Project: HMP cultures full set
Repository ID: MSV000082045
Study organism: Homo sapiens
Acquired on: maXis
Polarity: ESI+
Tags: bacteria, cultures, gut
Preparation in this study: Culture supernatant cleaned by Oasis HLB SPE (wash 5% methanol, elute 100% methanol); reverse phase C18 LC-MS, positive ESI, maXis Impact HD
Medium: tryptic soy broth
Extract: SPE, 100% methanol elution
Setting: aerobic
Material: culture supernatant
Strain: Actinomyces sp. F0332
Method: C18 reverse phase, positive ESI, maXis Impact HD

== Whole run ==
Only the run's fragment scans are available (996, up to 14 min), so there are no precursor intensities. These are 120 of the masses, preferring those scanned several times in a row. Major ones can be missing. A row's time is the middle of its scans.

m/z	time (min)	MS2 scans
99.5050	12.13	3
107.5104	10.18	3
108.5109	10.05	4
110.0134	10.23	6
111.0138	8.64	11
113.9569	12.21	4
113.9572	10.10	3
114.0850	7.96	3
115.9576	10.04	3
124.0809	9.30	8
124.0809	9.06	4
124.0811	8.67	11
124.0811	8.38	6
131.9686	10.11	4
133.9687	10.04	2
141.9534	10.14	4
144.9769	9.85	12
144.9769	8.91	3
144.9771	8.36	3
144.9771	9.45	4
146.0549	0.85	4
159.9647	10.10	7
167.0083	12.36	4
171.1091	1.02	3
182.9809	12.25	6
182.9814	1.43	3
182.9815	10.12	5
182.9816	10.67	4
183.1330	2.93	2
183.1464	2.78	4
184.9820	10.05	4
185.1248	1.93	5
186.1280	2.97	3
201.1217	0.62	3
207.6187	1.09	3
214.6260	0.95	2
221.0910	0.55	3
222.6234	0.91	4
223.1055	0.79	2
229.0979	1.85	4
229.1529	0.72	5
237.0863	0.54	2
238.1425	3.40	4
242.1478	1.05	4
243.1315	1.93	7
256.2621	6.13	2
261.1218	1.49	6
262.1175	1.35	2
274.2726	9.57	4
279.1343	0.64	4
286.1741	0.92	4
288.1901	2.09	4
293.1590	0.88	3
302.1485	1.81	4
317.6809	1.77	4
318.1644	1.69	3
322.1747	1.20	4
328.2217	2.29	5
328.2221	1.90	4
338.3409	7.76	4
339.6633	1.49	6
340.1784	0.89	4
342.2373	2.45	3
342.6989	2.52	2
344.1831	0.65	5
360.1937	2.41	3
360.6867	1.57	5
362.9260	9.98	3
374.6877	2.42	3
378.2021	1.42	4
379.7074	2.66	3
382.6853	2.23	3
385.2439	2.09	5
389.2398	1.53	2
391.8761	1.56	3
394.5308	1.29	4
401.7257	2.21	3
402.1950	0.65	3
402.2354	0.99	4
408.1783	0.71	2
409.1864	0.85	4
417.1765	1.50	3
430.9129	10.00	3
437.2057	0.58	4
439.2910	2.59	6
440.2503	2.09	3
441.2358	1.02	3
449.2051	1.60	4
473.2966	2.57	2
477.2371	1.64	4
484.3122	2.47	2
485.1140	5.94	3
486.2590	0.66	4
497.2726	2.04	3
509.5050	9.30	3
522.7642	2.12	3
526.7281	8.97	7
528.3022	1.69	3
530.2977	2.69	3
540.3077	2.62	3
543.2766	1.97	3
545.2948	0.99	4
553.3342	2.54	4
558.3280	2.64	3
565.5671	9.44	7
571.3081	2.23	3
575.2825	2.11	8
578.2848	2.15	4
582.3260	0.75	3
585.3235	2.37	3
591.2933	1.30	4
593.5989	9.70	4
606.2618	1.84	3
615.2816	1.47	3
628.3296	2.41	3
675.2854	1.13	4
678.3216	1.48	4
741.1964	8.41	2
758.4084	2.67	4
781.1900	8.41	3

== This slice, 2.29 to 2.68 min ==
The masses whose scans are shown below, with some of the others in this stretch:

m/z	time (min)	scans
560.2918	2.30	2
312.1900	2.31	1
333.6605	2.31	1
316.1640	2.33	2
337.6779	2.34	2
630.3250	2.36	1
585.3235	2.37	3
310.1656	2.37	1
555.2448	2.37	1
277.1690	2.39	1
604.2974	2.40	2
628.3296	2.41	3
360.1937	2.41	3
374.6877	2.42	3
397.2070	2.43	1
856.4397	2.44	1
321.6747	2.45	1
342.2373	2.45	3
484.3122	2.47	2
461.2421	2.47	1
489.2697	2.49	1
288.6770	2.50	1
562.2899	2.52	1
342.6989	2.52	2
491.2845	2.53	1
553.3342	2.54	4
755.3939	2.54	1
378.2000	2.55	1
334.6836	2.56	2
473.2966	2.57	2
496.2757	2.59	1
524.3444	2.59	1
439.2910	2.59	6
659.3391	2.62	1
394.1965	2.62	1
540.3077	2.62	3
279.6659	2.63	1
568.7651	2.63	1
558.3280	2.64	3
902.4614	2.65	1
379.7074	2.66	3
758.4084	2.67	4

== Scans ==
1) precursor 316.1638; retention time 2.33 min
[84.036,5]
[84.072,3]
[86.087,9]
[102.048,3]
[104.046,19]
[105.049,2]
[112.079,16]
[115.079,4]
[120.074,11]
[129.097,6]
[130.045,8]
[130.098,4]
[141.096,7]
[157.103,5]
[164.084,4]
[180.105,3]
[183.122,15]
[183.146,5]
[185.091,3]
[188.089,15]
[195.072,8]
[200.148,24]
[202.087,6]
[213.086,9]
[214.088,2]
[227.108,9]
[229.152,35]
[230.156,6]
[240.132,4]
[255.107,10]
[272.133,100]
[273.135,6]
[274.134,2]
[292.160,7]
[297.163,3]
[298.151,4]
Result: Formula: undetermined. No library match.

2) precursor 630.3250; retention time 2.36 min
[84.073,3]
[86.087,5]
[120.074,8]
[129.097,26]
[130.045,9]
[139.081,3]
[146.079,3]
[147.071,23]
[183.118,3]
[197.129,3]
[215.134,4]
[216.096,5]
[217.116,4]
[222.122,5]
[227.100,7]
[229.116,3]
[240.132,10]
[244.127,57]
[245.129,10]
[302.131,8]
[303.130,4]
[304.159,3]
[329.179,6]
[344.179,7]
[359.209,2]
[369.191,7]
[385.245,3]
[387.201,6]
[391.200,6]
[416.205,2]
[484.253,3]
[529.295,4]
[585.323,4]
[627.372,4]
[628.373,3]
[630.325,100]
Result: Ion C30H44N7O8+, likely [M+H]+ of C30H43N7O8; structure open. This scan alone may not settle the call. (p = 0.86).
Peaks: 183.118: C14H15+ | 197.129: C10H17N2O2+ | 216.096: C8H14N3O4+ | 222.122: C11H16N3O2+ | 302.131: C7H20N5O8+ | 303.130: C11H19N4O6+ | 391.200: C24H27N2O3+ | 630.325: C30H44N7O8+ precursor
Chance of each structure for C30H43N7O8 [M+H]+: NCCCCC(NC(=O)C1CCC(=O)N1)C(=O)NC(Cc1ccccc1)C(=O)N1CCCC1C(=O)NC(CCC(N)=O)C(=O)O (in silico) 17% | something else 83%

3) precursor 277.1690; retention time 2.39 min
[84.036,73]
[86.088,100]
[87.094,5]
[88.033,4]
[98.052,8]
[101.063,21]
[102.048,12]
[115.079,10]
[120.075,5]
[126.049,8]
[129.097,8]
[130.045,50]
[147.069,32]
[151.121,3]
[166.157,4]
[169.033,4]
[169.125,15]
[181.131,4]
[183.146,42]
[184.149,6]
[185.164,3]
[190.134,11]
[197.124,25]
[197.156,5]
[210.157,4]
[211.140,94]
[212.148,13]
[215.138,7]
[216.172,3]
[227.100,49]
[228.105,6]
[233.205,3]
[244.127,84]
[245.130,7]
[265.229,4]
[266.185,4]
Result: Best ion formula, uncertain: C19H21N2+. This scan alone may not settle the call. Much of the strong signal is not assigned to this ion.

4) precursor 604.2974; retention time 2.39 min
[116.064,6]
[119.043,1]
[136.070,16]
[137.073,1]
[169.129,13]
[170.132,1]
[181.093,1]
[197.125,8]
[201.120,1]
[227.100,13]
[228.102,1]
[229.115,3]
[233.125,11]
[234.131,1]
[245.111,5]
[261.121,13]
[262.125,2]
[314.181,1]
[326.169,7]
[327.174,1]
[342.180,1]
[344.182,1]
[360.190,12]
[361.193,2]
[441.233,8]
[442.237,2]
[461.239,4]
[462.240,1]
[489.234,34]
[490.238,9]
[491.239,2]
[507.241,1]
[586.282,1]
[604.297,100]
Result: [M+H]+ of C29H41N5O9; probably beta-casochemotide-1, CC(C)C(NC(=O)C1CCCN1C(=O)C(N)Cc1ccc(O)cc1)C(=O)NC(CCC(=O)O)C(=O)N1CCCC1C(=O)O or a near isomer. (p = 0.73). Likely class: Polypeptides.
Peaks: 197.125: C5H17N4O4+ | 326.169: C15H24N3O5+ | 360.190: C19H26N3O4+ | 441.233: C20H33N4O7+ (C9H9NO2 lost) | 489.234: C24H33N4O7+ (C5H9NO2 lost) | 604.297: C29H42N5O9+ precursor

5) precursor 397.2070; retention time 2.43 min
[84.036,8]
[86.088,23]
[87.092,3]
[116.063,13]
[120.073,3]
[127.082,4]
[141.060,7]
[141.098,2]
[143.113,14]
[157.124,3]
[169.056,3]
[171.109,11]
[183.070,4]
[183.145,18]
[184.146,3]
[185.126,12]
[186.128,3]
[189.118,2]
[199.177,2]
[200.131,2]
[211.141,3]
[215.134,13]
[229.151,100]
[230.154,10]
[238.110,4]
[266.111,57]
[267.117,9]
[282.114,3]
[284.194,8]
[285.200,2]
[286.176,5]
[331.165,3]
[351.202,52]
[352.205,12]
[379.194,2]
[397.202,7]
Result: Ion C18H29N4O6+, likely [M+H]+ of C18H28N4O6; structure open.

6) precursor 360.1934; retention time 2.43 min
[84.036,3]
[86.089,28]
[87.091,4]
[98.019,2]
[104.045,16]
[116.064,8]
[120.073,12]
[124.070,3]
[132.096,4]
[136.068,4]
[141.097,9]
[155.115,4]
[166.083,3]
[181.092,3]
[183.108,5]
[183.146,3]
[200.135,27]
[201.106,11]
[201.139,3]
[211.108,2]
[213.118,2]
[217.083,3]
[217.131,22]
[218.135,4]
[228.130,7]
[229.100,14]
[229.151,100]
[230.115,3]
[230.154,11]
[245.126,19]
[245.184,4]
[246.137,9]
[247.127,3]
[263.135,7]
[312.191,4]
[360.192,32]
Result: Best ion formula, uncertain: C16H30N3O4S+.

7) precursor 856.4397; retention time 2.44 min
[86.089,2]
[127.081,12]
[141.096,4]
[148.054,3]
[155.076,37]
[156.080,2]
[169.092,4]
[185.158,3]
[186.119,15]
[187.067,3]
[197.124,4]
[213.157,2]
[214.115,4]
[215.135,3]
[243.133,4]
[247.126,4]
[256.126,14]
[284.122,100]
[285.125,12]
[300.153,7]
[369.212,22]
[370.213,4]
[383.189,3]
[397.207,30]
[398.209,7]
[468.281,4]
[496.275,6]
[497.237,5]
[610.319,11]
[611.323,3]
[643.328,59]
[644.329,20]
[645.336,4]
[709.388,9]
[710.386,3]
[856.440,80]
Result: Ion C37H62N9O14+, likely [M+H]+ of C37H61N9O14; structure open. (p = 0.82). Likely class: Carboxylic acids and derivatives.
Chance of each structure for C37H61N9O14 [M+H]+: CCC(C)C(NC(=O)C(CCC(=O)O)NC(=O)CNC(=O)C1CCCN1C(=O)C(NC(=O)C(N)CC(N)=O)C(C)C)C(=O)NC(C(=O)NC(CCC(=O)O)C(=O)O)C(C)C (in silico) 7% | CC(C)CC(NC(=O)C(CCC(=O)O)NC(=O)CNC(=O)C1CCCN1C(=O)C(NC(=O)C(N)CC(N)=O)C(C)C)C(=O)NC(C(=O)NC(CCC(=O)O)C(=O)O)C(C)C (in silico) 4% | something else 89%

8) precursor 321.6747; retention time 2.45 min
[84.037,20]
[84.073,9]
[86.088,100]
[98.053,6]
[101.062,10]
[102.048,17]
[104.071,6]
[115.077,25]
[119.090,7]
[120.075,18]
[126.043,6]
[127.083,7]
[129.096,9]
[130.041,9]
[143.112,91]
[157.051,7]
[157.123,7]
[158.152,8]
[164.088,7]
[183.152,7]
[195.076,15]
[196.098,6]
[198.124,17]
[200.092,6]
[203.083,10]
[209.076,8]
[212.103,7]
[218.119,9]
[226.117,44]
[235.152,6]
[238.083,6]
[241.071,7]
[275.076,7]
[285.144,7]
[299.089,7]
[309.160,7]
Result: By mass alone: 104.071 C4H10NO2+. Formula: undetermined. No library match.

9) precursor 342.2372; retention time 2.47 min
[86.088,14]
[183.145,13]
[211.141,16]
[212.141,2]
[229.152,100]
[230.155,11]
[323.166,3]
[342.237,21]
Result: Ion formula C17H32N3O4+; adduct and structure open. This scan alone may not settle the call. Much of the strong signal is not assigned to this ion.

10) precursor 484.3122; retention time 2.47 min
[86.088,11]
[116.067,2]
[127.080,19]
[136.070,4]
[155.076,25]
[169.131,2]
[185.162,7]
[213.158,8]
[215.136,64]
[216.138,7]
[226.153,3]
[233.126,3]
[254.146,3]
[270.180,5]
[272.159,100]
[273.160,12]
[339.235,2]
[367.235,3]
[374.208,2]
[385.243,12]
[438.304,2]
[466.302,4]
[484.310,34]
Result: Tentatively CC(C)CC(NC(=O)C(N)C(C)C)C(=O)NCC(=O)N1CCCC1C(=O)NC(C(=O)O)C(C)C or a related isomer (C23H41N5O6, [M+H]+). (p = 0.50). Likely class: Polypeptides.
Peaks: 270.180: C13H24N3O3+ | 272.159: C12H22N3O4+ | 385.243: C18H33N4O5+ (C5H9NO lost) | 484.310: C23H42N5O6+ precursor
Chance of each structure for C23H41N5O6 [M+H]+: CC(C)CC(NC(=O)C(N)C(C)C)C(=O)NCC(=O)N1CCCC1C(=O)NC(C(=O)O)C(C)C 20% | something else 80%

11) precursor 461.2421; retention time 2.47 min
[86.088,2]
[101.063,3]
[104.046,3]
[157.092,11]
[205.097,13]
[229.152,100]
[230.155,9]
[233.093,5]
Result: Ion formula C20H37N4O6S+; adduct and structure open.

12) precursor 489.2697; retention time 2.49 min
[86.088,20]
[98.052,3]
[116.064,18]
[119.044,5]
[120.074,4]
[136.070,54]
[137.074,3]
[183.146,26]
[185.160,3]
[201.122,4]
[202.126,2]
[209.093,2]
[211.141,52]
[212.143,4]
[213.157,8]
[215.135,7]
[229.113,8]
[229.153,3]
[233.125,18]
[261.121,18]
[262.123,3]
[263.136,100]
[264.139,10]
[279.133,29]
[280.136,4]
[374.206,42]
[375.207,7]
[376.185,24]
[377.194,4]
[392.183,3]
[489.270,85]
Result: Tentatively CC(C)CC(N)C(=O)N1CCCC1C(=O)NC(Cc1ccc(O)cc1)C(=O)N1CCCC1C(=O)O or a related isomer (C25H36N4O6, [M+H]+). (p = 0.52). Likely class: Polypeptides.
Peaks: 119.044: C3H7N2O3+ | 201.122: C9H17N2O3+ | 229.113: C5H17N4O6+ | 263.136: C14H19N2O3+ | 279.133: C14H19N2O4+ | 374.206: C20H28N3O4+ (C5H9NO2 lost) | 376.185: C19H26N3O5+ (C6H11NO lost) | 489.270: C25H37N4O6+ precursor
Chance of each structure for C25H36N4O6 [M+H]+: CC(C)CC(N)C(=O)N1CCCC1C(=O)NC(Cc1ccc(O)cc1)C(=O)N1CCCC1C(=O)O 12% | something else 88%

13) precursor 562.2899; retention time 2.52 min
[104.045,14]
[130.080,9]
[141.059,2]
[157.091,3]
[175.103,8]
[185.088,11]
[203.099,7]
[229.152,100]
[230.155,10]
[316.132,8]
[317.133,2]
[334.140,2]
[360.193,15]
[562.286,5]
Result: Ion C24H44N5O8S+, likely [M+H]+ of C24H43N5O8S; structure open. (p = 0.88).
Peaks: 316.132: C13H22N3O4S+ | 360.193: C16H30N3O4S+ | 562.286: C24H44N5O8S+ precursor

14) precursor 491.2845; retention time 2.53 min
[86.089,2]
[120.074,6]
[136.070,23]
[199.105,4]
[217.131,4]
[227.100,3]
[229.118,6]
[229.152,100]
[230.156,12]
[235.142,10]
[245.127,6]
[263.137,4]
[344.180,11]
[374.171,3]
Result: Ion C25H39N4O6+, likely [M+H]+ of C25H38N4O6; structure open. Much of the strong signal is not assigned to this ion.

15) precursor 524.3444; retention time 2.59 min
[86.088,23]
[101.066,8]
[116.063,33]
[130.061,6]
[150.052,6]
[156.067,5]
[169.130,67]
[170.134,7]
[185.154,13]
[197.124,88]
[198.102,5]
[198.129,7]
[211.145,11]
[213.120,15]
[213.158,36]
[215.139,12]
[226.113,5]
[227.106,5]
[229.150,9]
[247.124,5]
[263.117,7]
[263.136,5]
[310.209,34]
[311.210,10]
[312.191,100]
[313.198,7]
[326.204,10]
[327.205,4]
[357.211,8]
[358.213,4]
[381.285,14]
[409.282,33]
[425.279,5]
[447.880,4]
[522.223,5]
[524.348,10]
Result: Tentatively CC(C)CC(NC(=O)C(N)C(C)C)C(=O)N1CCCC1C(=O)NC(C(=O)N1CCCC1C(=O)O)C(C)C or a related isomer (C26H45N5O6, [M+H]+). (p = 0.51).
Peaks: 116.063: C9H8+• | 130.061: C4H8N3O2+ | 185.154: C11H21O2+ | 197.124: C5H17N4O4+ | 198.102: C12H12N3+ | 211.145: C11H19N2O2+ | 213.120: C5H17N4O5+ | 215.139: C10H19N2O3+ | 226.113: C5H16N5O5+ | 227.106: C15H15O2+ | 263.117: C17H15N2O+ | 312.191: C15H26N3O4+ | 326.204: C11H28N5O6+ (C15H18 lost) | 357.211: C16H29N4O5+ (C10H17NO lost) | 381.285: C20H37N4O3+ (C6H9NO3 lost) | 524.348: C26H46N5O6+ precursor
Chance of each structure for C26H45N5O6 [M+H]+: CC(C)CC(NC(=O)C(N)C(C)C)C(=O)N1CCCC1C(=O)NC(C(=O)N1CCCC1C(=O)O)C(C)C 17% | CCC(C)C(NC(=O)C(N)C(C)C)C(=O)N1CCCC1C(=O)NC(C(=O)N1CCCC1C(=O)O)C(C)C (in silico) 5% | CCC(C)C(N)C(=O)NC(C(=O)N1CCCC1C(=O)NC(C(=O)N1CCCC1C(=O)O)C(C)C)C(C)C (in silico) 4% | something else 74%

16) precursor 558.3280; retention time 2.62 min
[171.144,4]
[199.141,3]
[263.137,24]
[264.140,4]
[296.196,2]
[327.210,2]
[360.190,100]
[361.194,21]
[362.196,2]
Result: [M+H]+ of C29H43N5O6; probably CC(C)C(N)C(=O)NC(C(=O)N1CCCC1C(=O)N1CCCC1C(=O)NC(Cc1ccccc1)C(=O)O)C(C)C or a near isomer. (p = 0.77). Likely class: Polypeptides.
Peaks: 360.190: C19H26N3O4+ (C10H18N2O2 lost)

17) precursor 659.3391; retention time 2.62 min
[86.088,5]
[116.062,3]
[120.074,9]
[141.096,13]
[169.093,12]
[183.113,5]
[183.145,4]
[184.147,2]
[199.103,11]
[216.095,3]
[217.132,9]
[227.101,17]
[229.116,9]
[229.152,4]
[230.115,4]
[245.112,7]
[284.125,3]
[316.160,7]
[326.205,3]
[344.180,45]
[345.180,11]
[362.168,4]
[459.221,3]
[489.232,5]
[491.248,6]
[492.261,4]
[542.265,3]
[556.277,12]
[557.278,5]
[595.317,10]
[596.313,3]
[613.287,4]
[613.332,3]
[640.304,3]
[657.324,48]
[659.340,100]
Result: Ion C32H47N6O9+, likely [M+H]+ of C32H46N6O9; structure open. (p = 0.84).
Peaks: 183.113: C9H15N2O2+ | 199.103: C4H15N4O5+ | 217.132: C13H17N2O+ | 227.101: C10H15N2O4+ | 326.205: C16H28N3O4+ | 344.180: C15H26N3O6+ | 556.277: C28H38N5O7+ (C4H9NO2 lost) | 595.317: C28H45N5O9+• | 613.287: C31H41N4O9+ (CH6N2 lost) | 613.332: C31H45N6O7+ (CH2O2 lost) | 659.340: C32H47N6O9+ precursor
Chance of each structure for C32H46N6O9 [M+H]+: CC(N)C(=O)N1CCCC1C(=O)NC(Cc1ccccc1)C(=O)N1CCCC1C(=O)NC(CCC(=O)O)C(=O)NC(C(=O)O)C(C)C (in silico) 13% | something else 87%

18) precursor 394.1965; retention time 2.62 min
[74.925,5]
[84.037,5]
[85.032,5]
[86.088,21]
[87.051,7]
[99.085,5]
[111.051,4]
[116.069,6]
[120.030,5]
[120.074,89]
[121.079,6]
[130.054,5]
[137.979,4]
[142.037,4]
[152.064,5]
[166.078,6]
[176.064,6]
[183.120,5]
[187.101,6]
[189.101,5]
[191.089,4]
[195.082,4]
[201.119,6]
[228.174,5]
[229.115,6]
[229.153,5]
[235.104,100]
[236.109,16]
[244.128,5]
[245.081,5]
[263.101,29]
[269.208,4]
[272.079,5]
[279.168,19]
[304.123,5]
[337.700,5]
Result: Best ion formula, uncertain: C19H28N3O6+. (p = 0.59).
Peaks: 116.069: C5H10NO2+ | 120.030: C3H6NO4+ | 189.101: C11H13N2O+ | 228.174: C16H22N+ (C3H6N2O6 lost) | 229.153: C11H21N2O3+ (C8H7NO3 lost) | 244.128: C10H18N3O4+ (C9H10O2 lost) | 245.081: C14H13O4+ (C5H15N3O2 lost) | 263.101: C13H15N2O4+ (C6H13NO2 lost) | 279.168: C15H23N2O3+ (C4H5NO3 lost)

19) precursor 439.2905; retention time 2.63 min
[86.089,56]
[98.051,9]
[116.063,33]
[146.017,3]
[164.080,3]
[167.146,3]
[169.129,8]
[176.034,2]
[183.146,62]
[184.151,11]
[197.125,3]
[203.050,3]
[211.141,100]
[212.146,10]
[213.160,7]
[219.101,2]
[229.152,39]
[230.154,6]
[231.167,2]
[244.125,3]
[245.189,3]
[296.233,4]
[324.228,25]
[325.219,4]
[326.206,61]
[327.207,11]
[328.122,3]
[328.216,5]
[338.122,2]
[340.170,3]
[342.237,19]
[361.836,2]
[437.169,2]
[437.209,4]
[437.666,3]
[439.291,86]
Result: Best ion formula, uncertain: C22H39N4O5+.

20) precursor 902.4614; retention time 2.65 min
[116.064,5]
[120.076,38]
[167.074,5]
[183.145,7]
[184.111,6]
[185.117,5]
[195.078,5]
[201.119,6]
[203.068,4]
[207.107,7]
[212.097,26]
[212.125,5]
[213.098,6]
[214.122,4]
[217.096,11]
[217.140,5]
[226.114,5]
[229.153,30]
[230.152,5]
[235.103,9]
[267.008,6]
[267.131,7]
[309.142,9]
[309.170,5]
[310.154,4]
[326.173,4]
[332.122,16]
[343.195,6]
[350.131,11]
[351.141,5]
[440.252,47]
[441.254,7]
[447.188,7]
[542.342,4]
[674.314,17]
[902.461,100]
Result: Best ion formula, uncertain: C42H64N9O13+. (p = 0.83).
Peaks: 120.076: C3H10N3O2+ | 167.074: C12H9N+• | 184.111: C13H14N+ | 185.117: C10H17O3+ | 195.078: C12H9N3+• | 203.068: C8H7N6O+ | 212.125: C7H14N7O+ | 214.122: C14H16NO+ | 217.096: C12H13N2O2+ | 217.140: C7H17N6O2+ | 229.153: C11H21N2O3+ | 902.461: C42H64N9O13+ precursor
Chance of each structure for C42H63N9O13 [M+H]+: CCC(C)C(NC(=O)C1CCCN1C(=O)C(CC(N)=O)NC(=O)C1CCCN1C(=O)C(NC(=O)C(CC(=O)O)NC(=O)C(CO)NC(=O)C(N)Cc1ccccc1)C(C)CC)C(=O)O 19% | something else 81%

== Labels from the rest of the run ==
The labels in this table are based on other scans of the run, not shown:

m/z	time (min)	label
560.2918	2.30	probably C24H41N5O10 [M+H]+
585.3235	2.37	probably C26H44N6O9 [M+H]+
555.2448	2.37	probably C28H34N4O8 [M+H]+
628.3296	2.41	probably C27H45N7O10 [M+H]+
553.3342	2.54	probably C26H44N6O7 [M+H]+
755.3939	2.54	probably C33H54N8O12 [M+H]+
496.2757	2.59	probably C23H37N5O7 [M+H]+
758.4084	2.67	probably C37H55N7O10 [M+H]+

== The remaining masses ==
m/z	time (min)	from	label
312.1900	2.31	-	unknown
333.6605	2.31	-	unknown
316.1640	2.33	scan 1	unknown
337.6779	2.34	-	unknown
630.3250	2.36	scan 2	probably C30H43N7O8 [M+H]+
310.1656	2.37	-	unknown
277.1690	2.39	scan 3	tentatively C19H21N2+ (the spectrum may be mixed)
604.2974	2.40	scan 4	likely beta-casochemotide-1 or an isomer, C29H41N5O9 [M+H]+
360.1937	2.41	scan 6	tentatively C16H30N3O4S+
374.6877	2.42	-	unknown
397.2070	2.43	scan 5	probably C18H28N4O6 [M+H]+
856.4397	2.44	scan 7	probably C37H61N9O14 [M+H]+
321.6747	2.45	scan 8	unknown
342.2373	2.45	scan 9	probably C17H32N3O4+ (the spectrum may be mixed)
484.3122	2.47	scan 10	tentatively CC(C)CC(NC(=O)C(N)C(C)C)C(=O)NCC(=O)N1CCCC1C(=O)NC(C(=O)O)C(C)C or an isomer, C23H41N5O6 [M+H]+
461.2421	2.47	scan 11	probably C20H37N4O6S+
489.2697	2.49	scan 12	tentatively CC(C)CC(N)C(=O)N1CCCC1C(=O)NC(Cc1ccc(O)cc1)C(=O)N1CCCC1C(=O)O or an isomer, C25H36N4O6 [M+H]+
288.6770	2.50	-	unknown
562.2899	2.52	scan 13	probably C24H43N5O8S [M+H]+
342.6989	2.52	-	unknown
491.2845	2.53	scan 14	probably C25H38N4O6 [M+H]+ (the spectrum may be mixed)
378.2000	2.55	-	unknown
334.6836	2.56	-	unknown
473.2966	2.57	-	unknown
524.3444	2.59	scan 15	tentatively CC(C)CC(NC(=O)C(N)C(C)C)C(=O)N1CCCC1C(=O)NC(C(=O)N1CCCC1C(=O)O)C(C)C or an isomer, C26H45N5O6 [M+H]+
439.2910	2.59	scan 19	tentatively C22H39N4O5+
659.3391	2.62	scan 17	probably C32H46N6O9 [M+H]+
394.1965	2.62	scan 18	tentatively C19H28N3O6+
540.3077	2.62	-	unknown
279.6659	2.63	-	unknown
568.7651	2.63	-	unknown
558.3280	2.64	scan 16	likely CC(C)C(N)C(=O)NC(C(=O)N1CCCC1C(=O)N1CCCC1C(=O)NC(Cc1ccccc1)C(=O)O)C(C)C or an isomer, C29H43N5O6 [M+H]+
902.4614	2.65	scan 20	tentatively C42H64N9O13+
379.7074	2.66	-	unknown